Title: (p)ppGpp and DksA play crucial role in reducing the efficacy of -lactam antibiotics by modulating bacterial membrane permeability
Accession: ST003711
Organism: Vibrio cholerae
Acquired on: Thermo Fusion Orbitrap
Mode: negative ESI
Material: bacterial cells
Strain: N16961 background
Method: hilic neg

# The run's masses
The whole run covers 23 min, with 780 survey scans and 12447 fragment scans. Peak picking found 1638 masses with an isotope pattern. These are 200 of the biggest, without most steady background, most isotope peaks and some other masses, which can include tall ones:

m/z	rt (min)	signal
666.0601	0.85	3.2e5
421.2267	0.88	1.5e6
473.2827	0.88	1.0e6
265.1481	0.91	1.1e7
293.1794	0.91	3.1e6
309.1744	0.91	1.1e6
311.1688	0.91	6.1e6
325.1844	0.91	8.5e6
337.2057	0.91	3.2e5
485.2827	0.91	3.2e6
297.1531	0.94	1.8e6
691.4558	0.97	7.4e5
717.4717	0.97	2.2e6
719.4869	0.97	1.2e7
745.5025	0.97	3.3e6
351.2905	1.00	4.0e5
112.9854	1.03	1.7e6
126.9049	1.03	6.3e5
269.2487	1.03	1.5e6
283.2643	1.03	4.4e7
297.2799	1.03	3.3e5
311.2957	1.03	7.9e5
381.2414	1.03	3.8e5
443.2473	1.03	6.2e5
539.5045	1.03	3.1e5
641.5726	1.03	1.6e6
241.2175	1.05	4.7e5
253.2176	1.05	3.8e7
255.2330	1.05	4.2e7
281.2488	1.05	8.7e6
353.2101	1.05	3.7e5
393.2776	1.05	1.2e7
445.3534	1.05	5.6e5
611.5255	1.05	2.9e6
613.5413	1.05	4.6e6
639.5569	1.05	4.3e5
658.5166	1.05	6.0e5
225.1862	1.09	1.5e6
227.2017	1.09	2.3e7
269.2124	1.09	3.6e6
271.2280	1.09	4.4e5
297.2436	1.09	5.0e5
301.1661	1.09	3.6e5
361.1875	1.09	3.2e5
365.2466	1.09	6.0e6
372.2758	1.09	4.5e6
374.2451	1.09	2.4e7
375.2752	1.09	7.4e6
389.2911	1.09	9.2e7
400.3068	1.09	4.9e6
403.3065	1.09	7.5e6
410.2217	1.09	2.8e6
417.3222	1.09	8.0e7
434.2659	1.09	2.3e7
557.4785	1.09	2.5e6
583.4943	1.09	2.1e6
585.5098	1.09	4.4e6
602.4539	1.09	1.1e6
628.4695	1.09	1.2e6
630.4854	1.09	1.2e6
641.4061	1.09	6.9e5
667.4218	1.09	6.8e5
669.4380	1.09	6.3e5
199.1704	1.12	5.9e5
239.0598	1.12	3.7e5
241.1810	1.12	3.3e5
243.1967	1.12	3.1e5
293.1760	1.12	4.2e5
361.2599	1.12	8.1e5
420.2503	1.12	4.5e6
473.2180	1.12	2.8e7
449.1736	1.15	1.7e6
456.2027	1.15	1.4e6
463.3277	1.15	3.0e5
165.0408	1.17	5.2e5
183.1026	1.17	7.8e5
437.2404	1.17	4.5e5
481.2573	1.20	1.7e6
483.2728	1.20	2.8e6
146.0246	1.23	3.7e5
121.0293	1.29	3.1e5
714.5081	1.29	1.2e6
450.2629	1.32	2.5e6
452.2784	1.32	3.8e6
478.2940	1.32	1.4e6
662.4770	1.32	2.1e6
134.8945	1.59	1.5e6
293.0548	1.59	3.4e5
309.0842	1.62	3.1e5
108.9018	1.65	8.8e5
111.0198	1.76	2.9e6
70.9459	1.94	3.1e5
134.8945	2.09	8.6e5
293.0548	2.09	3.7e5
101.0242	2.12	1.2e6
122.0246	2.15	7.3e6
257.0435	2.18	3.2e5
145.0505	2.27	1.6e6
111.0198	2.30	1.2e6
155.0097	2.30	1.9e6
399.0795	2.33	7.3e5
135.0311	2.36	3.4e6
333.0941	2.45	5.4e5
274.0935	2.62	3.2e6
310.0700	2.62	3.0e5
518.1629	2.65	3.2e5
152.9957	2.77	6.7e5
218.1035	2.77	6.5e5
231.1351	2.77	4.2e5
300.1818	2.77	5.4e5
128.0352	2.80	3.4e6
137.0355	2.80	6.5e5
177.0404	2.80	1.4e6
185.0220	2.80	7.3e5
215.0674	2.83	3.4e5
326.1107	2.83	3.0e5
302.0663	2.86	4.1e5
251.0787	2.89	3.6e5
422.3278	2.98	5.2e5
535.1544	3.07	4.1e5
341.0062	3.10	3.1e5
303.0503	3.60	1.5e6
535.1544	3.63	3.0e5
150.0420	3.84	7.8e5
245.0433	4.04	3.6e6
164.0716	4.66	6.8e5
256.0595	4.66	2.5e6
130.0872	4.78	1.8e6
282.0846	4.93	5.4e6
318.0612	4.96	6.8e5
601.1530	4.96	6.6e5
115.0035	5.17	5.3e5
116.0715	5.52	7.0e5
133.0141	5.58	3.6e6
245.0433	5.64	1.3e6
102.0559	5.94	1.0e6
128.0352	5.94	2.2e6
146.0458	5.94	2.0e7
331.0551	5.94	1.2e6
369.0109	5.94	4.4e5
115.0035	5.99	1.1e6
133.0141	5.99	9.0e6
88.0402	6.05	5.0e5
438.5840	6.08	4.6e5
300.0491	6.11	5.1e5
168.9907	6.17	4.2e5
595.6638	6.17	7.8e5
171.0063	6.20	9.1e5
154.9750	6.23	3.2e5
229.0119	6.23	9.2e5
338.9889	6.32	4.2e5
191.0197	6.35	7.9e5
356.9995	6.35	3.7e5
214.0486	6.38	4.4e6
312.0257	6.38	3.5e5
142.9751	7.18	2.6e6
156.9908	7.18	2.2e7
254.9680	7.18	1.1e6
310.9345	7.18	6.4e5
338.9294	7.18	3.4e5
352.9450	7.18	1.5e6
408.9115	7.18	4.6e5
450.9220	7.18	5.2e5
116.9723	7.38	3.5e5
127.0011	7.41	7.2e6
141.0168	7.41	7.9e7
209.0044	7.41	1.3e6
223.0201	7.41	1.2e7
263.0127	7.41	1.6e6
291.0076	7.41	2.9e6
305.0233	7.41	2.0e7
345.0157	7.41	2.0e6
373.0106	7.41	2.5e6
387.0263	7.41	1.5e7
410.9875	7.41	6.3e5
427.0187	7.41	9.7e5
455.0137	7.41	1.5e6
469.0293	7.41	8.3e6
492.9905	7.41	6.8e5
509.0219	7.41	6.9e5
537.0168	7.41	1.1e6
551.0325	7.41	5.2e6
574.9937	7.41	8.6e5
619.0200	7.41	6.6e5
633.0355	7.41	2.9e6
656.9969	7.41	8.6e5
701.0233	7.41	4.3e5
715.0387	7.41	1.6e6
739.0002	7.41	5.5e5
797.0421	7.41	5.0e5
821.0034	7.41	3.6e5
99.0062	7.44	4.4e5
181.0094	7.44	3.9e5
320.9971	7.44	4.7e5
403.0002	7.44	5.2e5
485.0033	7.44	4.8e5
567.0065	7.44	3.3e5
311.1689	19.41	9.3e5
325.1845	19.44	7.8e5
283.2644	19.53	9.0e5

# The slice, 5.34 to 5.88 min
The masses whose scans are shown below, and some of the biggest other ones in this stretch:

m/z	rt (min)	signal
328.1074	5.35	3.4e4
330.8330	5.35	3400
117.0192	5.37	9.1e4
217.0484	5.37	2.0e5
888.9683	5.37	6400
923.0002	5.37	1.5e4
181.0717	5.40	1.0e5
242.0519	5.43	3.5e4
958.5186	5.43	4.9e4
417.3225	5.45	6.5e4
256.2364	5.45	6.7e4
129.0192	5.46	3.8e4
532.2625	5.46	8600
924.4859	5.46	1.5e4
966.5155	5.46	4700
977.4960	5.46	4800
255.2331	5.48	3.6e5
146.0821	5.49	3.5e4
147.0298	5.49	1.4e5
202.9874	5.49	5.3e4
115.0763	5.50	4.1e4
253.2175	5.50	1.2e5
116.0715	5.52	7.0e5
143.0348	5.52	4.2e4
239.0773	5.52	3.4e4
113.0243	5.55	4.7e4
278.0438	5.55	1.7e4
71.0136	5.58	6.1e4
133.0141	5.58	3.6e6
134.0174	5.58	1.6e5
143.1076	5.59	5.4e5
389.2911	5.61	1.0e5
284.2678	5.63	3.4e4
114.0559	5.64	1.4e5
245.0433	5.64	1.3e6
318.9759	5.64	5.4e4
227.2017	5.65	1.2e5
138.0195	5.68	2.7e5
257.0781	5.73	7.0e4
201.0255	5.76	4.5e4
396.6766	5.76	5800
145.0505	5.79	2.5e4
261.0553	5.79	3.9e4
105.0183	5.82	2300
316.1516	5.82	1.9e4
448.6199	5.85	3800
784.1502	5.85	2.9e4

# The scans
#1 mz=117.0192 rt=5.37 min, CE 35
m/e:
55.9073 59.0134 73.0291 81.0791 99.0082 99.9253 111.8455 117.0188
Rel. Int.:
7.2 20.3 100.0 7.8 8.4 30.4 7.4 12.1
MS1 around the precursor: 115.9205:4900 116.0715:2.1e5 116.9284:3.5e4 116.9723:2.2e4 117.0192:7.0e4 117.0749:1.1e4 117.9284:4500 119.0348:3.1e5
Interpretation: Ion formula C4H5O4-; adduct and structure open.
Peaks:
59.0134 = C2H3O2- (loss of C2H2O2)
73.0291 = C3H5O2- (loss of CO2)
99.0082 = C4H3O3- (loss of H2O)
117.0188 = C4H5O4- (precursor)

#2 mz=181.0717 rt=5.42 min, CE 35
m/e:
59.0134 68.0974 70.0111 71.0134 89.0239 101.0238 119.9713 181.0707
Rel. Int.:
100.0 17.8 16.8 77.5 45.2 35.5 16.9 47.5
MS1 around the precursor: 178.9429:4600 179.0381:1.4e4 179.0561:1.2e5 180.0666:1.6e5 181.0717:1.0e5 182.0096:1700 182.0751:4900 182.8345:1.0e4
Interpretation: Ion formula C6H13O6-; adduct and structure open. Likely class: Organooxygen compounds.
Peaks:
59.0134 = C2H3O2- (loss of C4H10O4)
71.0134 = C3H3O2-
89.0239 = C3H5O3- (loss of C3H8O3)
101.0238 = C4H5O3-
181.0707 = C6H13O6- (precursor)

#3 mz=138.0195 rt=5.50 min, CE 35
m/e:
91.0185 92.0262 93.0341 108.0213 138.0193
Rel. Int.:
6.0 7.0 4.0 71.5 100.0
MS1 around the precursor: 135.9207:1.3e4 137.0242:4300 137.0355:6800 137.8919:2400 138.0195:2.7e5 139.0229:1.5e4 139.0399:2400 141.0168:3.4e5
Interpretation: C6H4NO3-; most likely C6H5NO3 as [M-H]-. No structure assigned.

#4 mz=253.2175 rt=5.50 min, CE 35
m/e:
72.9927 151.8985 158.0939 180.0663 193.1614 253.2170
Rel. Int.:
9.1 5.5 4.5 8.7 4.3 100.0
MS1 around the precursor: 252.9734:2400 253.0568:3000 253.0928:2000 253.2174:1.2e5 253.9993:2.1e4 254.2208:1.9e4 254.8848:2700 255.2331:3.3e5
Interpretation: Best ion formula, uncertain: C16H29O2-.

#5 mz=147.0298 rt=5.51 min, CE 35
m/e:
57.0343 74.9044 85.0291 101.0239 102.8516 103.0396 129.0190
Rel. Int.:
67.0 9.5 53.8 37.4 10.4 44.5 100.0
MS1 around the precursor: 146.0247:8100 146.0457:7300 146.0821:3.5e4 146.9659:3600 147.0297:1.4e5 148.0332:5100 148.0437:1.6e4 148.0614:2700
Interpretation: Level 2: 2-Hydroxyglutaric acid | C5H8O5 | [M-H]- | O=C(O)CCC(O)C(=O)O Ambiguous: 3-Hydroxyglutaric acid (O=C(O)CC(O)CC(=O)O) fits too. Class: Organic acids and derivatives / Hydroxy acids and derivatives.
Peaks:
57.0343 = C3H5O- (loss of C2H2O4)
85.0291 = C4H5O2- (loss of CH2O3)
101.0239 = C4H5O3- (loss of CH2O2)
103.0396 = C4H7O3- (loss of CO2)
129.0190 = C5H5O4- (loss of H2O)

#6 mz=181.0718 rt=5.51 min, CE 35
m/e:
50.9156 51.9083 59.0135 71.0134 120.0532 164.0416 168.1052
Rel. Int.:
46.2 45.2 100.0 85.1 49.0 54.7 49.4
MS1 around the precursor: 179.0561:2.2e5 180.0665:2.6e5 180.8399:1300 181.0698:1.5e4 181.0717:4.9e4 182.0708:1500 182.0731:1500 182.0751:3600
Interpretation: Tentatively Mannitol, OCC(O)C(O)C(O)C(O)CO or a related isomer (C6H14O6, [M-H]-).

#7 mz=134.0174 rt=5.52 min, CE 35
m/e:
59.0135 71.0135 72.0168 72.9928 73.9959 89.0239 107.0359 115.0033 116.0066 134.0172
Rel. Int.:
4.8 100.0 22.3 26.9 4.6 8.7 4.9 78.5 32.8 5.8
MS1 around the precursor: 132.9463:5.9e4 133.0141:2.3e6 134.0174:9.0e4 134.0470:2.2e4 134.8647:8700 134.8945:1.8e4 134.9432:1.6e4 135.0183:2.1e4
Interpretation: [M-H]- of C4H6O5, probably Malic acid, O=C(O)CC(O)C(=O)O. The selected precursor is its M+1 isotope peak.

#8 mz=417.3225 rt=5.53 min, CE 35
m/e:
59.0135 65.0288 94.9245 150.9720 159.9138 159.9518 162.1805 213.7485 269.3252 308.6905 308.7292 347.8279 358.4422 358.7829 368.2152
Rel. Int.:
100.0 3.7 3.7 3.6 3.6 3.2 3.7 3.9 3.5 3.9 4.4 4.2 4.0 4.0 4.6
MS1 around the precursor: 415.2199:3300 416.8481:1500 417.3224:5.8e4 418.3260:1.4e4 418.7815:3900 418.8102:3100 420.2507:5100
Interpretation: Best ion formula, uncertain: C23H45O6-.
Peaks:
59.0135 = C2H3O2-

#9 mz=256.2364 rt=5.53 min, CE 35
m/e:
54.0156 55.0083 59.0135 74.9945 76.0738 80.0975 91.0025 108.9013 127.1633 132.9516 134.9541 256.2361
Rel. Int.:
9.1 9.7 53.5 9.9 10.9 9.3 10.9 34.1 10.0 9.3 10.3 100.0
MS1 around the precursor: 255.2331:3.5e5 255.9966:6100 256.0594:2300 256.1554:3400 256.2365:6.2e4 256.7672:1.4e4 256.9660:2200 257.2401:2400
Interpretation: Ion formula C16H31O2-; adduct and structure open. The selected precursor is its M+1 isotope peak.

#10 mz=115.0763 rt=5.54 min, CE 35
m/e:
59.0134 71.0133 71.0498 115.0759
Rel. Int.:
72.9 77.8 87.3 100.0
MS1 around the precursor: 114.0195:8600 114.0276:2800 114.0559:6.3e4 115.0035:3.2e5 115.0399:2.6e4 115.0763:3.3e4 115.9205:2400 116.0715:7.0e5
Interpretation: C6H11O2-; most likely C6H12O2 as [M-H]-. No structure assigned. Likely class: Fatty Acyls. The spectrum may be mixed.
Candidates for C6H12O2 [M-H]-, with the chance of each:
4-Methylvaleric acid, CC(C)CCC(=O)O (31%)
hexanoate, CCCCCC(=O)O (20%)
2-ethylbutyric acid, CCC(CC)C(=O)O (9%)
none of these (40%)
Peaks:
59.0134 = C2H3O2- (loss of C4H8)
71.0133 = C3H3O2- (loss of C3H8)
71.0498 = C4H7O- (loss of C2H4O)
115.0759 = C6H11O2- (precursor)

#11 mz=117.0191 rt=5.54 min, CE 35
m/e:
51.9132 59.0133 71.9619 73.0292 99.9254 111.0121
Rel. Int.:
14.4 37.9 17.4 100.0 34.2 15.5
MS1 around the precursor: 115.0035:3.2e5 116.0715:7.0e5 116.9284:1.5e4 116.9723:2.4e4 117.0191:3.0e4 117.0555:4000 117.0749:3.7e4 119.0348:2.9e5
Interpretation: Ion formula C4H5O4-; adduct and structure open. A better scan would help confirm this. The spectrum may be mixed.
Peaks:
59.0133 = C2H3O2- (loss of C2H2O2)
73.0292 = C3H5O2- (loss of CO2)

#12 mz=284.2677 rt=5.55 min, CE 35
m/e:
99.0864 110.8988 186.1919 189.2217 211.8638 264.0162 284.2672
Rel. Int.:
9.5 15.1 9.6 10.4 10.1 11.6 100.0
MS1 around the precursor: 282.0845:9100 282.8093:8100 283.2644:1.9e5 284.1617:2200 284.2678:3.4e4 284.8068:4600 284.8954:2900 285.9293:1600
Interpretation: Best ion formula, uncertain: C18H35O2-. The selected precursor is its M+1 isotope peak.

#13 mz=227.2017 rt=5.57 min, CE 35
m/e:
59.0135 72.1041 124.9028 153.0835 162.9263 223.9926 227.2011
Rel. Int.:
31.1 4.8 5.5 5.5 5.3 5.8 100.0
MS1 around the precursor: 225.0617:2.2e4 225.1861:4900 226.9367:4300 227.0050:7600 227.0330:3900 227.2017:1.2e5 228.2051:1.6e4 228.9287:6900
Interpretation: C14H27O2-; most likely C14H28O2 as [M-H]-. No structure assigned.
Candidates for C14H28O2 [M-H]-, with the chance of each:
Dodecyl acetate, CCCCCCCCCCCCOC(C)=O (15%)
dodecan-6-yl acetate, CCCCCCC(CCCCC)OC(C)=O (4%)
10-methylundecyl acetate, CC(=O)OCCCCCCCCCC(C)C (3%)
none of these (78%)
Peaks:
59.0135 = C2H3O2- (loss of C12H24)
227.2011 = C14H27O2- (precursor)

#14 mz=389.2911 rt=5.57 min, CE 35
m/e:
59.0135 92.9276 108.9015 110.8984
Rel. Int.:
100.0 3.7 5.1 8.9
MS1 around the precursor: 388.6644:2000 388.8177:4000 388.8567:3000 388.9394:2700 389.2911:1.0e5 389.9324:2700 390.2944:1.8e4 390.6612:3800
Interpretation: Ion formula C21H41O6-; adduct and structure open. A better scan would help confirm this.
Peaks:
59.0135 = C2H3O2-

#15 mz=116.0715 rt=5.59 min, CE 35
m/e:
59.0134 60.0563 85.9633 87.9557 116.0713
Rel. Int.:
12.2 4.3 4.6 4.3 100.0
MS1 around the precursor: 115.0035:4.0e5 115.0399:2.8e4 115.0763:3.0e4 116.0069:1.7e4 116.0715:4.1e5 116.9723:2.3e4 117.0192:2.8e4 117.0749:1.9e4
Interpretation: Best ion formula, uncertain: C5H10NO2-.

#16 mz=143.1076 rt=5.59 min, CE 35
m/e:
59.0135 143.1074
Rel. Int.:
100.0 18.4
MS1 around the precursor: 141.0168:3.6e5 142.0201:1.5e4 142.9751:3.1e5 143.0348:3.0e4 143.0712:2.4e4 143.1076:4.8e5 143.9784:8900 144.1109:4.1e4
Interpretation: C8H15O2-; most likely C8H16O2 as [M-H]-. No structure assigned.
Candidates for C8H16O2 [M-H]-, with the chance of each:
Hexyl acetate, CCCCCCOC(C)=O (9%)
octanoate, CCCCCCCC(=O)O (9%)
none of these (82%)
Peaks:
59.0135 = C2H3O2- (loss of C6H12)
143.1074 = C8H15O2- (precursor)

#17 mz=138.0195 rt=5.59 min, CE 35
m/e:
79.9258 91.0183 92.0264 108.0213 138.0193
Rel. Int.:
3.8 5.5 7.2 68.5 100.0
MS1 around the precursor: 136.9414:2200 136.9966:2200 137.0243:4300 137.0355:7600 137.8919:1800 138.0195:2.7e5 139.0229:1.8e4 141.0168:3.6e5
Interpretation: C6H4NO3-; most likely C6H5NO3 as [M-H]-. No structure assigned.

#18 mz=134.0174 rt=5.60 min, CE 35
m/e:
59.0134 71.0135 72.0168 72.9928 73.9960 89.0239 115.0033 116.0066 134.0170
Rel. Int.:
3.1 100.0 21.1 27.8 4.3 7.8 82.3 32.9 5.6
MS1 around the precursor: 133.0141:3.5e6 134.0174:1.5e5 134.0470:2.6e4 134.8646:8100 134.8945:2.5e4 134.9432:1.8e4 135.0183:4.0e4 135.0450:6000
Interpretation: [M-H]- of C4H6O5, probably Malic acid, O=C(O)CC(O)C(=O)O. The selected precursor is its M+1 isotope peak.

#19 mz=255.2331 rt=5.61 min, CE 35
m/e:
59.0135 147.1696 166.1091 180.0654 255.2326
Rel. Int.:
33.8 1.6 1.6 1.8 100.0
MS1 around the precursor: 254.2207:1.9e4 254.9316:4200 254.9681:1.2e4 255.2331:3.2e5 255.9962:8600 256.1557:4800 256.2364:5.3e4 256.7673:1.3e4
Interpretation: C16H31O2-; most likely C16H32O2 as [M-H]-. No structure assigned.
Candidates for C16H32O2 [M-H]-, with the chance of each:
tetradecan-2-yl acetate, CCCCCCCCCCCCC(C)OC(C)=O (9%)
tetradecan-6-yl acetate, CCCCCCCCC(CCCCC)OC(C)=O (7%)
tetradecan-7-yl acetate, CCCCCCCC(CCCCCC)OC(C)=O (6%)
none of these (78%)
Peaks:
59.0135 = C2H3O2- (loss of C14H28)
255.2326 = C16H31O2- (precursor)

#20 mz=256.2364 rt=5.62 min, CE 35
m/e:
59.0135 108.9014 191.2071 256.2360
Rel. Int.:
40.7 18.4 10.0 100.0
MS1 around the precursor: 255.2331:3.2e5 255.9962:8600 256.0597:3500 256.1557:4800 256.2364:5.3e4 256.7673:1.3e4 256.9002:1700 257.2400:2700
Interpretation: C16H31O2-; most likely C16H32O2 as [M-H]-. No structure assigned. The selected precursor is its M+1 isotope peak.

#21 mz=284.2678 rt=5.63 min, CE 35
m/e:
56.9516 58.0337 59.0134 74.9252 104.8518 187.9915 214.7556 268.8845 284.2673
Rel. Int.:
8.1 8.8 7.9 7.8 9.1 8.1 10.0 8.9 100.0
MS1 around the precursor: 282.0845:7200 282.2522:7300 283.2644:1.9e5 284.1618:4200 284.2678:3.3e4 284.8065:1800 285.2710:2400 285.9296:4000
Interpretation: Best ion formula, uncertain: C18H35O2-. The selected precursor is its M+1 isotope peak.

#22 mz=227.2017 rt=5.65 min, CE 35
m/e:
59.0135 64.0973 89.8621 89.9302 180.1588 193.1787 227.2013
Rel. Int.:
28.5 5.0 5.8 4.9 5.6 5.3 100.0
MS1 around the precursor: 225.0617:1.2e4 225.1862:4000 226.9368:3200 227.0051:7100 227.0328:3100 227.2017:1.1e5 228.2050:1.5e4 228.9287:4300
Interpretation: C14H27O2-; most likely C14H28O2 as [M-H]-. No structure assigned.
Candidates for C14H28O2 [M-H]-, with the chance of each:
Dodecyl acetate, CCCCCCCCCCCCOC(C)=O (15%)
dodecan-6-yl acetate, CCCCCCC(CCCCC)OC(C)=O (4%)
10-methylundecyl acetate, CC(=O)OCCCCCCCCCC(C)C (3%)
none of these (78%)
Peaks:
59.0135 = C2H3O2- (loss of C12H24)
227.2013 = C14H27O2- (precursor)

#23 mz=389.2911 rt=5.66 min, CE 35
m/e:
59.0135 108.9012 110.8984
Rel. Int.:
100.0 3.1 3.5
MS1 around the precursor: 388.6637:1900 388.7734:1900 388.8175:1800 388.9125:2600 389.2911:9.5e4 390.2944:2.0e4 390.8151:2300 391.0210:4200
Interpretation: Ion formula C21H41O6-; adduct and structure open. A better scan would help confirm this.
Peaks:
59.0135 = C2H3O2-

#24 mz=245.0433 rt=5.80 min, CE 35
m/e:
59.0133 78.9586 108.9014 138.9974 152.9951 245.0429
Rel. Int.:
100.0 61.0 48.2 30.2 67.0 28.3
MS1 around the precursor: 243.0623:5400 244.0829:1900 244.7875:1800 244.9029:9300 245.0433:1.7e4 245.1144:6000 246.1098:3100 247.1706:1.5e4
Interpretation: C6H14O8P-; most likely C6H15O8P as [M-H]-. No structure assigned. A better scan would help confirm this.
Candidates for C6H15O8P [M-H]-, with the chance of each:
glycero-3-phospho-(1'-glycerol), O=P(O)(OCC(O)CO)OCC(O)CO (45%)
bis(1,3-dihydroxypropan-2-yl) hydrogen phosphate, O=P(O)(OC(CO)CO)OC(CO)CO (6%)
none of these (49%)
Peaks:
59.0133 = C2H3O2- (loss of C4H11O6P)
78.9586 = O3P- (loss of C6H14O5)
152.9951 = C3H6O5P- (loss of C3H8O3)
245.0429 = C6H14O8P- (precursor)

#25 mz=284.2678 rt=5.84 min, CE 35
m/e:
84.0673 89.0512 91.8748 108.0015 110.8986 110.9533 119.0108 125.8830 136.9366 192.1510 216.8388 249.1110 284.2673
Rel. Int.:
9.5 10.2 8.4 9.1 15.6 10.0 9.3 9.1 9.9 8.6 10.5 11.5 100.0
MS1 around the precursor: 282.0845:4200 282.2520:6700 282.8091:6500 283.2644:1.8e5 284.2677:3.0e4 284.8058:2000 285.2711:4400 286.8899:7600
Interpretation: Best ion formula, uncertain: C18H35O2-. The selected precursor is its M+1 isotope peak.

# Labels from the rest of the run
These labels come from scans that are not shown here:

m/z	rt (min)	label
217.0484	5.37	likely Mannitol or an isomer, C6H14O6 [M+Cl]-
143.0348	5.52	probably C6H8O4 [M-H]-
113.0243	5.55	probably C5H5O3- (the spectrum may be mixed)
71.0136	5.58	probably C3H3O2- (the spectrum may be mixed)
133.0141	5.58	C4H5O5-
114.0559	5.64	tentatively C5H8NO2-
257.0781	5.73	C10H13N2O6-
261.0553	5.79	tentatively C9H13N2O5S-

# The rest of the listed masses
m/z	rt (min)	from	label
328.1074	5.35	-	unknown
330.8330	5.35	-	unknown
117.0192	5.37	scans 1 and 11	C4H5O4-
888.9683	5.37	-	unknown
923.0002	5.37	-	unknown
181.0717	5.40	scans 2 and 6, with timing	probably [M-H]- of the molecule that gives 217.0484 (likely Mannitol or an isomer)
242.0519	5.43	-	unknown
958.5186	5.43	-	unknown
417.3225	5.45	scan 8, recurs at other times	tentatively C23H45O6- (perhaps background, or a peak's tail)
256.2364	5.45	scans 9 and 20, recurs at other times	perhaps an isotope peak of C16H31O2- (perhaps background, or a peak's tail)
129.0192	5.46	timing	probably [M-H-H2O]- of the molecule that gives 147.0298 (putatively 2-Hydroxyglutaric acid or an isomer)
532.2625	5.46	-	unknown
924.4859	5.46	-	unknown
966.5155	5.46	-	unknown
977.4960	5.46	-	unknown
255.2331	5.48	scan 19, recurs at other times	probably C16H32O2 [M-H]- (perhaps background, or a peak's tail)
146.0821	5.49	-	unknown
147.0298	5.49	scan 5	putatively 2-Hydroxyglutaric acid or an isomer, C5H8O5 [M-H]-
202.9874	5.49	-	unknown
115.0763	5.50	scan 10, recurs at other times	probably C6H12O2 [M-H]- (the spectrum may be mixed) (perhaps background, or a peak's tail)
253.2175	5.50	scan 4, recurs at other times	tentatively C16H29O2- (perhaps background, or a peak's tail)
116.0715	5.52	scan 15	tentatively C5H10NO2-
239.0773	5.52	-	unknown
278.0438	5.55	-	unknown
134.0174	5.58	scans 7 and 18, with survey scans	probably an isotope peak of 133.0141
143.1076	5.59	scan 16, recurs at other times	probably C8H16O2 [M-H]- (perhaps background, or a peak's tail)
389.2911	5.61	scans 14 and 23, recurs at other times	probably C21H41O6- (perhaps background, or a peak's tail)
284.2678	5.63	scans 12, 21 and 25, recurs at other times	perhaps an isotope peak of C18H35O2- (perhaps background, or a peak's tail)
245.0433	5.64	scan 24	probably C6H15O8P [M-H]-
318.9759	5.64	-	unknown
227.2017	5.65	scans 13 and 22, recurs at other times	probably C14H28O2 [M-H]- (perhaps background, or a peak's tail)
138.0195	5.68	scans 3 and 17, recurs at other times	probably C6H5NO3 [M-H]- (perhaps background, or a peak's tail)
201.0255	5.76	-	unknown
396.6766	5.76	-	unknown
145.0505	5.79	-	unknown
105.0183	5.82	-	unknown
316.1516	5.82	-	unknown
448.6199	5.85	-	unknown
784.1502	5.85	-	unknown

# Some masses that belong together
- At 5.37 min, 2 masses probably come from one molecule, likely Mannitol or an isomer (C6H14O6): 217.0484 [M+Cl]- and 181.0717 [M-H]-.
- At 5.49 min, 2 masses probably come from one molecule, putatively 2-Hydroxyglutaric acid or an isomer (C5H8O5): 147.0298 [M-H]- and 129.0192 [M-H-H2O]-.